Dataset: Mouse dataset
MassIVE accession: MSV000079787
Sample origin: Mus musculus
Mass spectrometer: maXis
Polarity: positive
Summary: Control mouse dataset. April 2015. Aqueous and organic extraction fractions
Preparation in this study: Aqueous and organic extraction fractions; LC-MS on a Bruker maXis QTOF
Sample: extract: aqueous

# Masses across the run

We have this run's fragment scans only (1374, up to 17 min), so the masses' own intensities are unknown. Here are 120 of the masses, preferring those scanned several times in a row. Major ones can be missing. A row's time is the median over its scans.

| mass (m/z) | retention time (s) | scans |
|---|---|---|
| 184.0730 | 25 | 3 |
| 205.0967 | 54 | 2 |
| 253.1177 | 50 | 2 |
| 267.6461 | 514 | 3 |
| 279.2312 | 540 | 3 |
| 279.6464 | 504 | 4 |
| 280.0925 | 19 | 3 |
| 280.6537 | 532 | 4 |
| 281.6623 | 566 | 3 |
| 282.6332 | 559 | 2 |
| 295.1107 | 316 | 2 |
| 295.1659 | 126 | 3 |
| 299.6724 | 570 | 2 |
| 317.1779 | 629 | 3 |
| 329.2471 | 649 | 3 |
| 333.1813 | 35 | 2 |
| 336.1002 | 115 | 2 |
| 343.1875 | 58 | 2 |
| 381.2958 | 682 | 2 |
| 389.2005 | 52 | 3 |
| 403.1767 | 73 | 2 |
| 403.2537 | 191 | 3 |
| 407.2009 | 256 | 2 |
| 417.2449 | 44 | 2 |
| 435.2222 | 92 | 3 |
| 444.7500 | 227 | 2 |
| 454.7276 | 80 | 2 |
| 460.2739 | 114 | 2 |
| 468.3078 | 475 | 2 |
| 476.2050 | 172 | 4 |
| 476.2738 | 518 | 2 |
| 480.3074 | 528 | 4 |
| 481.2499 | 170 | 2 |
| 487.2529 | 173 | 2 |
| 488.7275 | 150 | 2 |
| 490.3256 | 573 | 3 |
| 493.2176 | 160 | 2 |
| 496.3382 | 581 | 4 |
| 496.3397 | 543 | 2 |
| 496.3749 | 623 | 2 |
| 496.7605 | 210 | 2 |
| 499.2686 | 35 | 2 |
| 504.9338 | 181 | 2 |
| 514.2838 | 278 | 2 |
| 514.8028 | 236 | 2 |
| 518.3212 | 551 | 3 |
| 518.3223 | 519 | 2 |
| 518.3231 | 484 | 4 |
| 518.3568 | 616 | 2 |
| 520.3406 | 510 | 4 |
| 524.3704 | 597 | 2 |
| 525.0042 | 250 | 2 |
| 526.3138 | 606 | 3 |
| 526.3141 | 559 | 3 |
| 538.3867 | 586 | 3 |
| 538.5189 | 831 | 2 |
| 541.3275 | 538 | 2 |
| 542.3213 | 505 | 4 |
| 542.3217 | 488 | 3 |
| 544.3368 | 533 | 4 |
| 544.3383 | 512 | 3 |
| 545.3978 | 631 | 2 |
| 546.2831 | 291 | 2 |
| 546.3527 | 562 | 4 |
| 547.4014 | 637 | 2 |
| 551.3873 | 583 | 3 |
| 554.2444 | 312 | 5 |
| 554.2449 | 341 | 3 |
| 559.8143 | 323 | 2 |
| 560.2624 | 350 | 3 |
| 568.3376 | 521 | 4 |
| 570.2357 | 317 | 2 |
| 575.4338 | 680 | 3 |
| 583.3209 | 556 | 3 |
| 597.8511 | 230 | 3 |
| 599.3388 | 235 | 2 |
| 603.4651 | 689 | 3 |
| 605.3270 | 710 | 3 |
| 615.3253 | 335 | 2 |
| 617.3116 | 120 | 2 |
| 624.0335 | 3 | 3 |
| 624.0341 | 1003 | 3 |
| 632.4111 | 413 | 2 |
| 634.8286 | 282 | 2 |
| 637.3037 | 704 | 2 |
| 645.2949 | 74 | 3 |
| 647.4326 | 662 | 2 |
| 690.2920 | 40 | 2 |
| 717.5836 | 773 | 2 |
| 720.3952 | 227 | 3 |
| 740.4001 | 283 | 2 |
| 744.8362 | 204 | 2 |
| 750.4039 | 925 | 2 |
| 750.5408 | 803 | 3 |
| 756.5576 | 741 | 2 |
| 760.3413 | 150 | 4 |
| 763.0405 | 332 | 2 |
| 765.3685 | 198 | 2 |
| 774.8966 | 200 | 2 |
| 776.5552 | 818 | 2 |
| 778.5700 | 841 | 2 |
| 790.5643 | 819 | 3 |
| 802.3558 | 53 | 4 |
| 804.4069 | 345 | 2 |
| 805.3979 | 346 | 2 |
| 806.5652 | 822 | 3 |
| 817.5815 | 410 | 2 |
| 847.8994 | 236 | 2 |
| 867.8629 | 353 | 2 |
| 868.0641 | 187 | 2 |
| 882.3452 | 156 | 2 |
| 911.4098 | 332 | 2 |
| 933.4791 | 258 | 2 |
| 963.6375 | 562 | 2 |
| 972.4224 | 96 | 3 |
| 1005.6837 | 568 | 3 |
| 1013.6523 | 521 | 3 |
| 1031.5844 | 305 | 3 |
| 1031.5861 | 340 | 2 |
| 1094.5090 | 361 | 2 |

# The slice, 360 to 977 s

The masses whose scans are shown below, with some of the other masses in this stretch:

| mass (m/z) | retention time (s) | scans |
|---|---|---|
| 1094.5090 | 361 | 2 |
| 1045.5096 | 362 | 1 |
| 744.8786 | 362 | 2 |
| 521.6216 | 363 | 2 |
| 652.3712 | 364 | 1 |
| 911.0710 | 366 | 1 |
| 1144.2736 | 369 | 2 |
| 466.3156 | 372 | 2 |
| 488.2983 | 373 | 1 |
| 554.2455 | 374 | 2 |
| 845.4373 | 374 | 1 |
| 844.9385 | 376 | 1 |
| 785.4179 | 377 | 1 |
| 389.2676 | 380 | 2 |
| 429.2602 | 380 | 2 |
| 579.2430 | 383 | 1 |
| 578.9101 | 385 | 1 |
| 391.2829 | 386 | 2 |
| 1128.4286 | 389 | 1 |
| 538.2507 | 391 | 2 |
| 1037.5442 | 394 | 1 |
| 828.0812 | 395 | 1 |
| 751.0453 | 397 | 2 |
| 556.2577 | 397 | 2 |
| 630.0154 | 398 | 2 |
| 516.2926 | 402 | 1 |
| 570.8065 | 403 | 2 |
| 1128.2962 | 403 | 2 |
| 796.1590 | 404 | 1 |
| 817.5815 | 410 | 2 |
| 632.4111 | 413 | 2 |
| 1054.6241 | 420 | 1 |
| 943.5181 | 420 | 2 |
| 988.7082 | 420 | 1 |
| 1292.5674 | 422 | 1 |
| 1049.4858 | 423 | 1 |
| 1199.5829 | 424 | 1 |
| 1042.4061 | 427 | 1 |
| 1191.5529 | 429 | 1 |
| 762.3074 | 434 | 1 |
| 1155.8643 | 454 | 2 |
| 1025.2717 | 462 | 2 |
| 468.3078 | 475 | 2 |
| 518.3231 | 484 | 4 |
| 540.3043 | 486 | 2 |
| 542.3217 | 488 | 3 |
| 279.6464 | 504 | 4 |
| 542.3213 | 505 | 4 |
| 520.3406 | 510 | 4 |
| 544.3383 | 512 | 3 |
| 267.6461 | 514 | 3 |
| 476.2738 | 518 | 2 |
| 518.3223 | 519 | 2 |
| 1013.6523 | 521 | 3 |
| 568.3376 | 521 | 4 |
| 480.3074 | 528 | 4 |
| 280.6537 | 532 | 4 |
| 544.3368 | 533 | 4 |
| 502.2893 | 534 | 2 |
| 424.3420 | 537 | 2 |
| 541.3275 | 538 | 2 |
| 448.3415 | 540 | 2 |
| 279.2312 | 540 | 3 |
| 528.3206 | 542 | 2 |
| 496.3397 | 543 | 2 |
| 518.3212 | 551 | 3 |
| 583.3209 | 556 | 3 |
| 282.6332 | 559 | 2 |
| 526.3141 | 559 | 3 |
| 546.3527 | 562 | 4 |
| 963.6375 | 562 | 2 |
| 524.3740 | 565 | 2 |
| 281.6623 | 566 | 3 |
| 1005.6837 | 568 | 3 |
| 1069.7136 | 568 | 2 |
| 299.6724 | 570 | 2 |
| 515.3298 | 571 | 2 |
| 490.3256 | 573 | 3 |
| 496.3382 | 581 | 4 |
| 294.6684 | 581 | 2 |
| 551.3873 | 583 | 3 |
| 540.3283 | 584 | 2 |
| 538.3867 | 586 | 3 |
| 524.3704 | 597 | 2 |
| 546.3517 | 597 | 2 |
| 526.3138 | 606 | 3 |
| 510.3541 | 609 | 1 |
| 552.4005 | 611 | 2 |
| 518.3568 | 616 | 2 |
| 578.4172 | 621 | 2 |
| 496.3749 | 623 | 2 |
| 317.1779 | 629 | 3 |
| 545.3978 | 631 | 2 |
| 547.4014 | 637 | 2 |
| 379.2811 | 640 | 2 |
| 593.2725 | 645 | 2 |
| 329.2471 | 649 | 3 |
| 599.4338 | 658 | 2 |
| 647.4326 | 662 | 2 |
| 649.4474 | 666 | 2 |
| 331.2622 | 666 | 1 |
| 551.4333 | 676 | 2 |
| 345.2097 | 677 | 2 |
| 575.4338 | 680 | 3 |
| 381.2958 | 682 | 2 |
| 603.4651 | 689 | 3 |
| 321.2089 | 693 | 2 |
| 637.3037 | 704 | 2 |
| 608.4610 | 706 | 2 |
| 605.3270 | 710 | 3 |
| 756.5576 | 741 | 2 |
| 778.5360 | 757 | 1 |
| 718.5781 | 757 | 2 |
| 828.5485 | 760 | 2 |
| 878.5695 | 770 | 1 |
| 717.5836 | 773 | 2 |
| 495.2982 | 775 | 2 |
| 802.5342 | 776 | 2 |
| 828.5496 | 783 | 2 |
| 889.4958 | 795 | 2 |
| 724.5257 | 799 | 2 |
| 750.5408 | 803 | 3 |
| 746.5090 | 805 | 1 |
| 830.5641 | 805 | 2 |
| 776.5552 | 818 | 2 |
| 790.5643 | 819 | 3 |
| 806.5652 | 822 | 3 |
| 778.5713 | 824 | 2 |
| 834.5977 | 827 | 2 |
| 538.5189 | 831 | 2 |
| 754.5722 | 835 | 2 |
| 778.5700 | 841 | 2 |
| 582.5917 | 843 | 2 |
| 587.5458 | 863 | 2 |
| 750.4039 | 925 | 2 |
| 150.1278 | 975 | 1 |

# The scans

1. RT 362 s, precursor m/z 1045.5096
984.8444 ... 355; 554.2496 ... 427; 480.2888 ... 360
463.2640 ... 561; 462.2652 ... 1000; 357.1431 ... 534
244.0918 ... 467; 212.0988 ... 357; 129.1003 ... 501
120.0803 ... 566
Unassigned.

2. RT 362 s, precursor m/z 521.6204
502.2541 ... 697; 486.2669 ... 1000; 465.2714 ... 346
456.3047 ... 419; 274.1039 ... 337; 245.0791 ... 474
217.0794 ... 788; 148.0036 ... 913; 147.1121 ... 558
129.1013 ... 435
By mass alone: 147.1121 C6H15N2O2+.

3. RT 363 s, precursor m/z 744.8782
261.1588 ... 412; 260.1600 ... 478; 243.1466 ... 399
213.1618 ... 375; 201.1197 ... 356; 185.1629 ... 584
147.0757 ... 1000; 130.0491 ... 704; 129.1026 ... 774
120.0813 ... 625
By mass alone: 147.0757 C5H11N2O3+, 130.0491 C5H8NO3+.

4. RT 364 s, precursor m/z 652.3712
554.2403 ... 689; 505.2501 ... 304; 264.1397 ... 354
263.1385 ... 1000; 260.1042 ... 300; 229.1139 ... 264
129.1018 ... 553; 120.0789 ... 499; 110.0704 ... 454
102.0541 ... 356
By mass alone: 110.0704 C5H8N3+, 102.0541 C4H8NO2+. Often a marker: 110.0704 (histidine immonium); isomers are possible.

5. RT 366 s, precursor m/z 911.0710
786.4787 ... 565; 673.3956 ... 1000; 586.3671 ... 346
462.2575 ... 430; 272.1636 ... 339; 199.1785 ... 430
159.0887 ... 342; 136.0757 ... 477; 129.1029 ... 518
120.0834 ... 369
By mass alone: 136.0757 C8H10NO+. Often a marker: 136.0757 (tyrosine immonium); isomers are possible.

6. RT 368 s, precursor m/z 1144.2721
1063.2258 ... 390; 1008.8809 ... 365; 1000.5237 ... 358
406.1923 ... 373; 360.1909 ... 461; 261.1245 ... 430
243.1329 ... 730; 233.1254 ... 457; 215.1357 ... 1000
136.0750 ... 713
No annotation.

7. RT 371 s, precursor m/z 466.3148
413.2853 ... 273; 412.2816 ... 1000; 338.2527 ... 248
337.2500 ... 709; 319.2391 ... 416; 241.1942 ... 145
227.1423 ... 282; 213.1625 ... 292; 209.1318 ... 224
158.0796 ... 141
Likely glycocholic acid, CC(CCC(=O)NCC(=O)O)C1CCC2C3C(O)CC4CC(O)CCC4(C)C3CC(O)C12C (C26H43NO6, [M+H]+).
Chance of each structure for C26H43NO6 [M+H]+: 87% glycocholic acid, CC(CCC(=O)NCC(=O)O)C1CCC2C3C(O)CC4CC(O)CCC4(C)C3CC(O)C12C; 13% other
Peak assignments: 209.1318 C16H17+; 213.1625 C16H21+; 227.1423 C16H19O+; 241.1942 C18H25+; 337.2500 C24H33O+

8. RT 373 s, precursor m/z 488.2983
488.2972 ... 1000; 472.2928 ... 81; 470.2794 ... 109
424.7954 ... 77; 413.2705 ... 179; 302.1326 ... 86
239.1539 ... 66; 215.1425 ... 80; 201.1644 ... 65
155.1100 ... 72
Elutes with scan 7, and the two masses fit one molecule, C26H43NO6, as [M+H]+ there and [M+Na]+ here. So this ion is probably C26H43NNaO6+.

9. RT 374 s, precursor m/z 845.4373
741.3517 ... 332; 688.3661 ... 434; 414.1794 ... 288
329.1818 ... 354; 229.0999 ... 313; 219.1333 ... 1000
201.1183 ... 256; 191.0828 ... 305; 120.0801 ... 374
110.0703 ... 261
By mass alone: 110.0703 C5H8N3+. Often a marker: 110.0703 (histidine immonium); isomers are possible.

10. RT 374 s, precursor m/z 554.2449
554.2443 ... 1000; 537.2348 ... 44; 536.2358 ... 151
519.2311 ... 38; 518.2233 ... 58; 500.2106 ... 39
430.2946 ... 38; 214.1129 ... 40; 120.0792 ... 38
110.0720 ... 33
Mass differences fit H2O to 536.2358, 2 H2O to 518.2233.

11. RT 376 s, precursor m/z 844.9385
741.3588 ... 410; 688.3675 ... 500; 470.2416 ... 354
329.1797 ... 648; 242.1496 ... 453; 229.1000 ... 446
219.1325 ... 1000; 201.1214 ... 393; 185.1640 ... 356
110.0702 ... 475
By mass alone: 110.0702 C5H8N3+. Often a marker: 110.0702 (histidine immonium); isomers are possible.

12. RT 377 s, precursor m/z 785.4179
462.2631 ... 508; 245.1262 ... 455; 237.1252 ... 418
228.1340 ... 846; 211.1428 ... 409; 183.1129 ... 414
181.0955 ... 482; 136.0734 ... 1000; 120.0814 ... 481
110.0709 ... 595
By mass alone: 110.0709 C5H8N3+. Often a marker: 110.0709 (histidine immonium); isomers are possible.

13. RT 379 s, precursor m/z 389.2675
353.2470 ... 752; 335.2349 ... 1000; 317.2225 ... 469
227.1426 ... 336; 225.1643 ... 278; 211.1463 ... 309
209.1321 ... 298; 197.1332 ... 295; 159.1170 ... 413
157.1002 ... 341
Likely 7-Ketodeoxycholic acid, CC(CCC(=O)O)C1CCC2C3C(=O)CC4CC(O)CCC4(C)C3CC(O)C12C (C24H38O5, [M+H-H2O]+).
Chance of each structure: 72% 7-Ketodeoxycholic acid, CC(CCC(=O)O)C1CCC2C3C(=O)CC4CC(O)CCC4(C)C3CC(O)C12C as [M+H-H2O]+; 4% 9(11),(5beta)-Cholenic acid-3alpha-ol-12-one, CC(CCC(=O)O)C1CCC2C3CCC4CC(O)CCC4(C)C3=CC(=O)C12C as [M+H]+; 24% other
Peak assignments: 157.1002 C12H13+; 159.1170 C12H15+; 197.1332 C15H17+; 209.1321 C16H17+; 225.1643 C17H21+; 227.1426 C16H19O+; 335.2349 C24H31O+ (loss of 3 H2O); 353.2470 C24H33O2+ (loss of 2 H2O)

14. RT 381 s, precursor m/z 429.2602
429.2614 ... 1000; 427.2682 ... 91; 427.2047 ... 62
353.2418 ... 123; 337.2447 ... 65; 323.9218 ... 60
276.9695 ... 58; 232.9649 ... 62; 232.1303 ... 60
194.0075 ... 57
Ion formula C24H38NaO5+; adduct and structure open. A better scan would help confirm this.

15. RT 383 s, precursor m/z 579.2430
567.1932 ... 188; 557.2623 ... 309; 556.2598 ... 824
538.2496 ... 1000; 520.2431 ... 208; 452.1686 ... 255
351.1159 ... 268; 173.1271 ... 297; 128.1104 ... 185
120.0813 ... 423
Unknown.

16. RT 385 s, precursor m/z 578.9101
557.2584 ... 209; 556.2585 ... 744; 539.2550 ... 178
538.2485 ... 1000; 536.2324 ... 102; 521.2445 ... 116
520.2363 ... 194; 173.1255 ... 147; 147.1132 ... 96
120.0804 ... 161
Unassigned.

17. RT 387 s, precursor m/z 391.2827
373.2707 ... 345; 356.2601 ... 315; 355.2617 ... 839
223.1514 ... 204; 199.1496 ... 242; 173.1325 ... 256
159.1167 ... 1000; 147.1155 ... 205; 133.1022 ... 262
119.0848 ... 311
Ion formula C24H39O4+; adduct and structure open.

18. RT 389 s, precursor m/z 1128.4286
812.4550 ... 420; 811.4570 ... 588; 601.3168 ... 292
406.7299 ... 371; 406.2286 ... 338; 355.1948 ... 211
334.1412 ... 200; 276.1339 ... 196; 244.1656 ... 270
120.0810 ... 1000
Unknown.

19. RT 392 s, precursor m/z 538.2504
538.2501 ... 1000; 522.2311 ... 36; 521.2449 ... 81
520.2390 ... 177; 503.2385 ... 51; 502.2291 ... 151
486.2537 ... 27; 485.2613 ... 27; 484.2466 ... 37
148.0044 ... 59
Mass differences fit H2O to 520.2390, 2 H2O to 502.2291.

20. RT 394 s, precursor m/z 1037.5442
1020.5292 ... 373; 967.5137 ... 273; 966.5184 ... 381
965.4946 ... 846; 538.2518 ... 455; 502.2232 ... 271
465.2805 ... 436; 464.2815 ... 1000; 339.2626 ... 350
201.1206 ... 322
No confident match or formula.

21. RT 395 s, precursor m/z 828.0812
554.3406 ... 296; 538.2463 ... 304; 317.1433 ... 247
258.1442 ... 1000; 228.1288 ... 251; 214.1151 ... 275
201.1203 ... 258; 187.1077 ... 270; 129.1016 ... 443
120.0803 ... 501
No confident match or formula.

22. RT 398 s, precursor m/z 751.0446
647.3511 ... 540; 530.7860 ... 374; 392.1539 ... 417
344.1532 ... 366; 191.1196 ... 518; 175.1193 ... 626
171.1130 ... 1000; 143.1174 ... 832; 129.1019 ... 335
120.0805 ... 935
No confident match or formula.

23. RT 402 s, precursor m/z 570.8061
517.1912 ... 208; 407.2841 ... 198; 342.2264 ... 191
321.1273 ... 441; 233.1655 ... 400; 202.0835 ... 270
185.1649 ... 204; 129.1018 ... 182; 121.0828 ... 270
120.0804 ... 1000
Unassigned.

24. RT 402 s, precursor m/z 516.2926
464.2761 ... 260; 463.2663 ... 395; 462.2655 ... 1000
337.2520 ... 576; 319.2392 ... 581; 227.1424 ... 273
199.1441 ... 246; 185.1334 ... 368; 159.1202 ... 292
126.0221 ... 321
Not annotated.

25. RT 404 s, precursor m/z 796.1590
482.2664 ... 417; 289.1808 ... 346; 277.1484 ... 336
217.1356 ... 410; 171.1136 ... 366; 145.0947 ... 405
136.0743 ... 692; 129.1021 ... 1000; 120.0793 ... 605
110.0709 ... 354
By mass alone: 110.0709 C5H8N3+. Often a marker: 110.0709 (histidine immonium); isomers are possible.

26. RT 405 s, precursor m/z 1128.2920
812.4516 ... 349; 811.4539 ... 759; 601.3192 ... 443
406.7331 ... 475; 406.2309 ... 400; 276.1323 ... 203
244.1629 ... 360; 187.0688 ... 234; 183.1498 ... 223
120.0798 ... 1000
No annotation.

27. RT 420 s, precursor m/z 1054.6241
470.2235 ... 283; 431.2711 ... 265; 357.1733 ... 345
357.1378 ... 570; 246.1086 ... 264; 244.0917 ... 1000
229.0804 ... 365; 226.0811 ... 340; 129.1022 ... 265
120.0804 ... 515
No confident match or formula.

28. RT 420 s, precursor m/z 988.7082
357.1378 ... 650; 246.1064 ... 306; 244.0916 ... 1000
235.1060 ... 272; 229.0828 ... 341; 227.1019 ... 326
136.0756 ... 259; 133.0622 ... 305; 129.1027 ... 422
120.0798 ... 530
By mass alone: 136.0756 C8H10NO+. Often a marker: 136.0756 (tyrosine immonium); isomers are possible.

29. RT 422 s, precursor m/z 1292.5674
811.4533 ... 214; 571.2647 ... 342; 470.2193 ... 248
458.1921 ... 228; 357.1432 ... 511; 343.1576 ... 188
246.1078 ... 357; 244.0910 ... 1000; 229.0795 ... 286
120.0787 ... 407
Unknown.

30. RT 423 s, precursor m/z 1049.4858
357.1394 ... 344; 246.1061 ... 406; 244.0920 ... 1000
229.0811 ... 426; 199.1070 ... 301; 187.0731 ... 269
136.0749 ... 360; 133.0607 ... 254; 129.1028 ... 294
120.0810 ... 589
No confident match or formula.

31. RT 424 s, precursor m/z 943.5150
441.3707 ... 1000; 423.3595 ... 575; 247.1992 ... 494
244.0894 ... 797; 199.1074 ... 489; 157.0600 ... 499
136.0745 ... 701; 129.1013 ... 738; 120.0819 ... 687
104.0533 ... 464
By mass alone: 157.0600 C6H9N2O3+.

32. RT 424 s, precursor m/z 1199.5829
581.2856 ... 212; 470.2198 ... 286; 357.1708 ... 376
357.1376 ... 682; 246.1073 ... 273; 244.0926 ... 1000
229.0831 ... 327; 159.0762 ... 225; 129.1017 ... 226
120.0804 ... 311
By mass alone: 159.0762 C6H11N2O3+.

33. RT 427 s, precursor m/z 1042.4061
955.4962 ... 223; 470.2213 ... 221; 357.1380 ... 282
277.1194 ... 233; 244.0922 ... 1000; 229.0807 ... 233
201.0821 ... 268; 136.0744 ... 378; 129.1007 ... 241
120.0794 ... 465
No annotation.

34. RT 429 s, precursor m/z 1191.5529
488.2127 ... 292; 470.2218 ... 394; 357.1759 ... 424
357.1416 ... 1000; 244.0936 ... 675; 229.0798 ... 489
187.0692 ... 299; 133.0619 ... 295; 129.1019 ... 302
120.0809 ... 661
Unknown.

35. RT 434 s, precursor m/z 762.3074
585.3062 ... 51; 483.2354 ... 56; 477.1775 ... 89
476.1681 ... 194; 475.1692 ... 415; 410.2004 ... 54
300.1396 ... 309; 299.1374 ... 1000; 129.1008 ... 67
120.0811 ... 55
Tentatively Bilirubin glucuronide, C=CC1=C(C)C(=Cc2[nH]c(Cc3[nH]c(C=C4NC(=O)C(C)=C4C=C)c(C)c3CCC(=O)O)c(CCC(=O)OC3OC(C(=O)O)C(O)C(O)C3O)c2C)NC1=O or a related isomer (C39H44N4O12, [M+H]+). Likely class: Tetrapyrroles and derivatives. The selected precursor is its M+1 isotope peak.

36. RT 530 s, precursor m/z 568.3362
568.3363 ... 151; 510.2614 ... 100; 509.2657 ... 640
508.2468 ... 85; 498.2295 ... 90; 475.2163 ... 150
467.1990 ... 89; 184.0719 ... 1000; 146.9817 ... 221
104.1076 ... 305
Ion formula C28H52NNaO7P+; adduct and structure open. This ion alone may not settle the call.
Peak assignments: 104.1076 C5H14NO+; 146.9817 C2H5NaO4P+; 509.2657 C25H43NaO7P+ (loss of C3H9N); 568.3363 precursor

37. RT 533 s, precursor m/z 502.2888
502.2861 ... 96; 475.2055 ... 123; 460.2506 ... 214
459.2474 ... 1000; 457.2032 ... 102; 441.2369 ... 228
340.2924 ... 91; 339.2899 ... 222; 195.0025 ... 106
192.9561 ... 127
C23H46NNaO7P+; most likely C23H46NO7P as [M+Na]+. No structure assigned. Likely class: Glycerophospholipids.
Peak assignments: 195.0025 C3H9NaO6P+; 339.2899 C21H39O3+; 441.2369 C21H39NaO6P+ (loss of C2H7NO); 459.2474 C21H41NaO7P+ (loss of C2H5N); 502.2861 precursor

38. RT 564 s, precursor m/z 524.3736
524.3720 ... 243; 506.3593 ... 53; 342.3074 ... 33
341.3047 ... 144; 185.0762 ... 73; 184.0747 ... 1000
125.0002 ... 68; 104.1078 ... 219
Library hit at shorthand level: LPC 18:0 | C26H54NO7P | [M+H]+. Branching and the place of the chain on the backbone are not determined. Class: lysophosphatidylcholine.
Peak assignments: 125.0002 C2H6O4P+; 184.0747 C12H10NO+; 341.3047 C21H41O3+; 506.3593 C26H53NO6P+ (loss of H2O); 524.3720 precursor

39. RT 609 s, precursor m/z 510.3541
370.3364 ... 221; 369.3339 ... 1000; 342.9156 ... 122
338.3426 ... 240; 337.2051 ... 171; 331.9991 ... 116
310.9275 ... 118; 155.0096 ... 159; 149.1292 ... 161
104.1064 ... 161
Fragments are those of a lysophosphatidylethanolamine. Mass fits LPE 20:0, C25H52NO7P, as [M+H]+.
Peak assignments: 155.0096 C3H8O5P+; 338.3426 C22H44NO+; 369.3339 C23H45O3+

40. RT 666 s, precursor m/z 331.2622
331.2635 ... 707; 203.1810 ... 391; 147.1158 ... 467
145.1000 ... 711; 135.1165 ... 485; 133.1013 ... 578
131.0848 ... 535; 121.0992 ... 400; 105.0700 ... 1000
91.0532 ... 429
Ion formula C22H35O2+; adduct and structure open.
Peak assignments: 91.0532 C7H7+; 105.0700 C8H9+; 131.0848 C10H11+; 133.1013 C10H13+; 135.1165 C10H15+; 145.1000 C11H13+; 147.1158 C11H15+; 331.2635 precursor

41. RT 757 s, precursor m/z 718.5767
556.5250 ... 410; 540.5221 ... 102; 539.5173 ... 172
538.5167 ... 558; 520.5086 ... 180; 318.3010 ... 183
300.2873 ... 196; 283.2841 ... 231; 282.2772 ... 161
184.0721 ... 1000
[M+H]+ of PC O-32:1, C40H80NO7P (rule-based lipid annotation). Only the total of carbons and double bonds is known.
Peak assignments: 184.0721 C5H15NO4P+; 282.2772 C18H36NO+; 318.3010 C18H40NO3+; 520.5086 C34H66NO2+; 538.5167 C34H68NO3+

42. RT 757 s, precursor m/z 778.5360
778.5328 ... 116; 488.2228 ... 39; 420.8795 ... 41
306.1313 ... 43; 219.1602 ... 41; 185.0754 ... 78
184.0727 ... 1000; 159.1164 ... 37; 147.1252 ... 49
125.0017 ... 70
Lipid: PC 36:6 (C44H76NO8P, [M+H]+).
Peak assignments: 184.0727 C5H15NO4P+; 778.5328 precursor

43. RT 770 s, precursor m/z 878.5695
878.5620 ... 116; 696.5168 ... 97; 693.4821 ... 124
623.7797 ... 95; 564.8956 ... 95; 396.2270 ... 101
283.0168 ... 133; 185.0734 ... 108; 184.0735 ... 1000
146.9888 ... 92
[M+H]+ of PC 44:12, C52H80NO8P (rule-based lipid annotation).
Peak assignments: 184.0735 C5H15NO4P+; 693.4821 C40H70O7P+

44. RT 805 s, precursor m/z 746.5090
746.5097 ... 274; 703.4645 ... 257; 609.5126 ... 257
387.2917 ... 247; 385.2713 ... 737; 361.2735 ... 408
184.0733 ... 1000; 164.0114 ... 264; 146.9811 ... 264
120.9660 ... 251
Ion formula C41H74NNaO7P+; adduct and structure open. Likely class: Glycerophospholipids. This ion alone may not settle the call.
Peak assignments: 146.9811 C2H5NaO4P+; 361.2735 C23H37O3+; 387.2917 C28H37N+•; 703.4645 C39H69NaO7P+ (loss of C2H5N); 746.5097 precursor

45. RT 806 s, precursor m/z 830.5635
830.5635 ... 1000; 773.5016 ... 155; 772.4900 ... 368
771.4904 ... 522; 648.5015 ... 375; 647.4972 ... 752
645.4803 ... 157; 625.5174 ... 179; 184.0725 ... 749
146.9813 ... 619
Ion formula C46H82NNaO8P+; adduct and structure open. Likely class: Glycerophospholipids.
Peak assignments: 146.9813 C2H5NaO4P+; 771.4904 C43H73NaO8P+ (loss of C3H9N); 772.4900 C42H72NNaO8P+ (loss of C4H10); 830.5635 precursor

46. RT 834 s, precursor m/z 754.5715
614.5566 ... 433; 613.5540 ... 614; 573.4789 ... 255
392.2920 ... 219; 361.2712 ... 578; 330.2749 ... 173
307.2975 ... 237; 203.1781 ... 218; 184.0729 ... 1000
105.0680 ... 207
Ion formula C43H81NO7P+; adduct and structure open. Likely class: Glycerophospholipids.
Peak assignments: 184.0729 C5H15NO4P+; 203.1781 C15H23+; 307.2975 C21H39O+; 361.2712 C23H37O3+; 613.5540 C41H73O3+

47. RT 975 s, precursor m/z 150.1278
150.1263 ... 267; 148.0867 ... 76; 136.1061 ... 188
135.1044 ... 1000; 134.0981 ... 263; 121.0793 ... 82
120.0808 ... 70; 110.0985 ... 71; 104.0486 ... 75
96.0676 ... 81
Ion formula C10H16N+; adduct and structure open.
Peak assignments: 135.1044 C9H13N+•; 150.1263 precursor

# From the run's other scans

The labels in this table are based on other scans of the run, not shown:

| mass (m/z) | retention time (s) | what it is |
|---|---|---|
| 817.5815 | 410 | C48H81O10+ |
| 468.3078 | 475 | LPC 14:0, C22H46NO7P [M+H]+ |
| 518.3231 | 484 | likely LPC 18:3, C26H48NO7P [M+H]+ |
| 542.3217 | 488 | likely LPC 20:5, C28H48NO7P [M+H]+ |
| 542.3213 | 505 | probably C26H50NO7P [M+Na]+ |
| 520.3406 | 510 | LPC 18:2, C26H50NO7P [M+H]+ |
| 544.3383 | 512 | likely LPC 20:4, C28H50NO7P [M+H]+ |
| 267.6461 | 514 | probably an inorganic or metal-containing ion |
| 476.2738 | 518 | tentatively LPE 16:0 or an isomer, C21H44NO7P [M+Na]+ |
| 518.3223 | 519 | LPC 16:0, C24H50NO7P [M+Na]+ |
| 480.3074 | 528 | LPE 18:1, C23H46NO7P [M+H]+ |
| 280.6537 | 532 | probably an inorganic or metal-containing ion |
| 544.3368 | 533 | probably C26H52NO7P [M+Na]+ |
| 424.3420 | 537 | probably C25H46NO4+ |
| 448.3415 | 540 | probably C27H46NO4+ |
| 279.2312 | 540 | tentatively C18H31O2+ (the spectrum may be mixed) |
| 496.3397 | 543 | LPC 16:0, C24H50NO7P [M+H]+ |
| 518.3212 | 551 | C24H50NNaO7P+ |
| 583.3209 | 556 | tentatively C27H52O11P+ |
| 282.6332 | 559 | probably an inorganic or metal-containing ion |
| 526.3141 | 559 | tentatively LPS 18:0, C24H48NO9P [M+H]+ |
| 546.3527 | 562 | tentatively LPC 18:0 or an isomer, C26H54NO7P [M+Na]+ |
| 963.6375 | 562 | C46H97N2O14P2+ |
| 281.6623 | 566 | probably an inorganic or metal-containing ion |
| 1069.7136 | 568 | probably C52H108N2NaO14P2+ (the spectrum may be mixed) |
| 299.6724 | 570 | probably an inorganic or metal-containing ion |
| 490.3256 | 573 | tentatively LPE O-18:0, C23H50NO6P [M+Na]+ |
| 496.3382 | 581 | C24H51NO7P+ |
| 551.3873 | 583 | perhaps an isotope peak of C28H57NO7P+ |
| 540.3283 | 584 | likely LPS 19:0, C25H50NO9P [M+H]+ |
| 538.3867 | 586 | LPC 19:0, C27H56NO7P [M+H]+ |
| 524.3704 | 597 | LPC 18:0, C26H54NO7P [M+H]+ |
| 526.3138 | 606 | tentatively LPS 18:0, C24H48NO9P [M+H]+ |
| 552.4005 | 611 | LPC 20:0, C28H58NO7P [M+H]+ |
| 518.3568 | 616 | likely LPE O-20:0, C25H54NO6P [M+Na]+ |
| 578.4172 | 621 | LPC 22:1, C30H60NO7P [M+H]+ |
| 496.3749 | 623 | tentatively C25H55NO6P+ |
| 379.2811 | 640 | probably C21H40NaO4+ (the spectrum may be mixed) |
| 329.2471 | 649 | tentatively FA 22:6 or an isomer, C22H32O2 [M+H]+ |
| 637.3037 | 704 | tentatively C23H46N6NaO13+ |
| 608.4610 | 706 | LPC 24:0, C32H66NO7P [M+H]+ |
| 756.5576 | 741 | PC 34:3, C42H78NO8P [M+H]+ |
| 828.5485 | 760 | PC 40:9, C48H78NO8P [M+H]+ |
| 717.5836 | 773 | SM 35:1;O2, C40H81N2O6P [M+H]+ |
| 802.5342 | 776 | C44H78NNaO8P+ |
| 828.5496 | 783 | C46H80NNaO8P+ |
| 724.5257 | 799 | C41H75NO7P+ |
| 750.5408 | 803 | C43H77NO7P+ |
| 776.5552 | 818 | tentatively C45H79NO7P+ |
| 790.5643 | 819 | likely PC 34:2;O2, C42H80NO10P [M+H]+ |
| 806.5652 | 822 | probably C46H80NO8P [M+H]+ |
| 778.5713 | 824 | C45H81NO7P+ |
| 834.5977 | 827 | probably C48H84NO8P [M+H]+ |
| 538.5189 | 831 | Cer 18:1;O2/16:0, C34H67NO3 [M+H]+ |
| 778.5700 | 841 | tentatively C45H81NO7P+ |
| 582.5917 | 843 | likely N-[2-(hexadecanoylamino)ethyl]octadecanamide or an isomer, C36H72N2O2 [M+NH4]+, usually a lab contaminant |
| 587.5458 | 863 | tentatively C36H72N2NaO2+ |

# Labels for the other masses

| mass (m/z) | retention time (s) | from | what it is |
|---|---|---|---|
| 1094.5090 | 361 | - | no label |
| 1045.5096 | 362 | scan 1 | no label |
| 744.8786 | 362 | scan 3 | no label |
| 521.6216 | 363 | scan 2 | no label |
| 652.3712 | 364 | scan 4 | no label |
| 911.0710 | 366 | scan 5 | no label |
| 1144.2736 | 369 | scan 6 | no label |
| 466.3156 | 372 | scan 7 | likely glycocholic acid, C26H43NO6 [M+H]+ |
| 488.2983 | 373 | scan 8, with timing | probably [M+Na]+ of the molecule that gives 466.3156 (likely glycocholic acid) |
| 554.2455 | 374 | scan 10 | no label |
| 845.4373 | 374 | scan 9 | no label |
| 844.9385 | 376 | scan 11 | no label |
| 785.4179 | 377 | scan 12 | no label |
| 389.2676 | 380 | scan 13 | likely 7-Ketodeoxycholic acid, C24H38O5 [M+H-H2O]+ |
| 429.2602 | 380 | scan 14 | probably C24H38NaO5+ |
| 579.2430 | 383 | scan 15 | no label |
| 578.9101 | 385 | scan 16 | no label |
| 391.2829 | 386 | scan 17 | probably C24H39O4+ |
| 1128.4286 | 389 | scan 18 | no label |
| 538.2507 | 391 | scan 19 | no label |
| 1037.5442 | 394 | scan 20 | no label |
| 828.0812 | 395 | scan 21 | no label |
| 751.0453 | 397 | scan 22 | no label |
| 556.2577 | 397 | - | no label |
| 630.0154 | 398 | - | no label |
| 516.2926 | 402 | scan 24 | no label |
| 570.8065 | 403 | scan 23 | no label |
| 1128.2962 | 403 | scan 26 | no label |
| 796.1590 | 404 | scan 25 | no label |
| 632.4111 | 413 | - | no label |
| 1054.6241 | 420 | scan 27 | no label |
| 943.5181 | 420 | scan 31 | no label |
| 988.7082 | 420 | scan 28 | no label |
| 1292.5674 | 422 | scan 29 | no label |
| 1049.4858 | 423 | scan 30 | no label |
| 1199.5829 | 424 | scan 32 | no label |
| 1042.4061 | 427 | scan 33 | no label |
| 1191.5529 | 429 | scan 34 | no label |
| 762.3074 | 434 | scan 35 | perhaps an isotope peak of C39H45N4O12+ |
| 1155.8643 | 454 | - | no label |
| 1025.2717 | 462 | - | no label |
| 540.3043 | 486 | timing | probably [M+Na]+ of the molecule that gives 518.3231 (likely LPC 18:3) |
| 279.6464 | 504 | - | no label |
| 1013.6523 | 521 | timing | probably [2M+Na]+ of the molecule that gives 518.3223 (LPC 16:0) |
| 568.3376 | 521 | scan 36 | probably C28H52NNaO7P+ |
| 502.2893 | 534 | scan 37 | probably C23H46NO7P [M+Na]+ |
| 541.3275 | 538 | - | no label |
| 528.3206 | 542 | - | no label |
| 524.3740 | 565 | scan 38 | putatively LPC 18:0, C26H54NO7P [M+H]+ |
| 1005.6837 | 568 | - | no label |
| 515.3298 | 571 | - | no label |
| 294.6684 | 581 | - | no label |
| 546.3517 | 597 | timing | probably [M+Na]+ of the molecule that gives 524.3704 (LPC 18:0) |
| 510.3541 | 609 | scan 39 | LPE 20:0, C25H52NO7P [M+H]+ |
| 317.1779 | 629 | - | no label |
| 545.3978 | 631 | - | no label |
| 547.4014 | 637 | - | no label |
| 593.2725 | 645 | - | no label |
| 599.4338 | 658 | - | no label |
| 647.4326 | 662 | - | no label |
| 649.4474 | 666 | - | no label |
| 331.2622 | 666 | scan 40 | C22H35O2+ |
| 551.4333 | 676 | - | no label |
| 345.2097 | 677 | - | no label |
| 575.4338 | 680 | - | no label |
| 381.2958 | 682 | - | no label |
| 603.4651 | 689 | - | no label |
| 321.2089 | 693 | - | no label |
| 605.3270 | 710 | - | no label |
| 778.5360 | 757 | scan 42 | PC 36:6, C44H76NO8P [M+H]+ |
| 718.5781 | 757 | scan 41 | PC O-32:1, C40H80NO7P [M+H]+ |
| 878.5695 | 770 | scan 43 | PC 44:12, C52H80NO8P [M+H]+ |
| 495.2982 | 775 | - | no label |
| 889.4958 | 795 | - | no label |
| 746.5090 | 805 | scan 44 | probably C41H74NNaO7P+ |
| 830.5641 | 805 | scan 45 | C46H82NNaO8P+ |
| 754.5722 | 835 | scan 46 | C43H81NO7P+ |
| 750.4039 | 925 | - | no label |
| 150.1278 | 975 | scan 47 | C10H16N+ |

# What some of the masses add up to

- At 372 s, 2 masses probably come from one molecule, likely glycocholic acid (C26H43NO6): 466.3156 [M+H]+ and 488.2983 [M+Na]+.
- At 484 s, 2 masses probably come from one molecule, likely LPC 18:3 (C26H48NO7P): 518.3231 [M+H]+ and 540.3043 [M+Na]+.
- At 519 s, 2 masses probably come from one molecule, LPC 16:0 (C24H50NO7P): 518.3223 [M+Na]+ and 1013.6523 [2M+Na]+.
- At 597 s, 2 masses probably come from one molecule, LPC 18:0 (C26H54NO7P): 524.3704 [M+H]+ and 546.3517 [M+Na]+.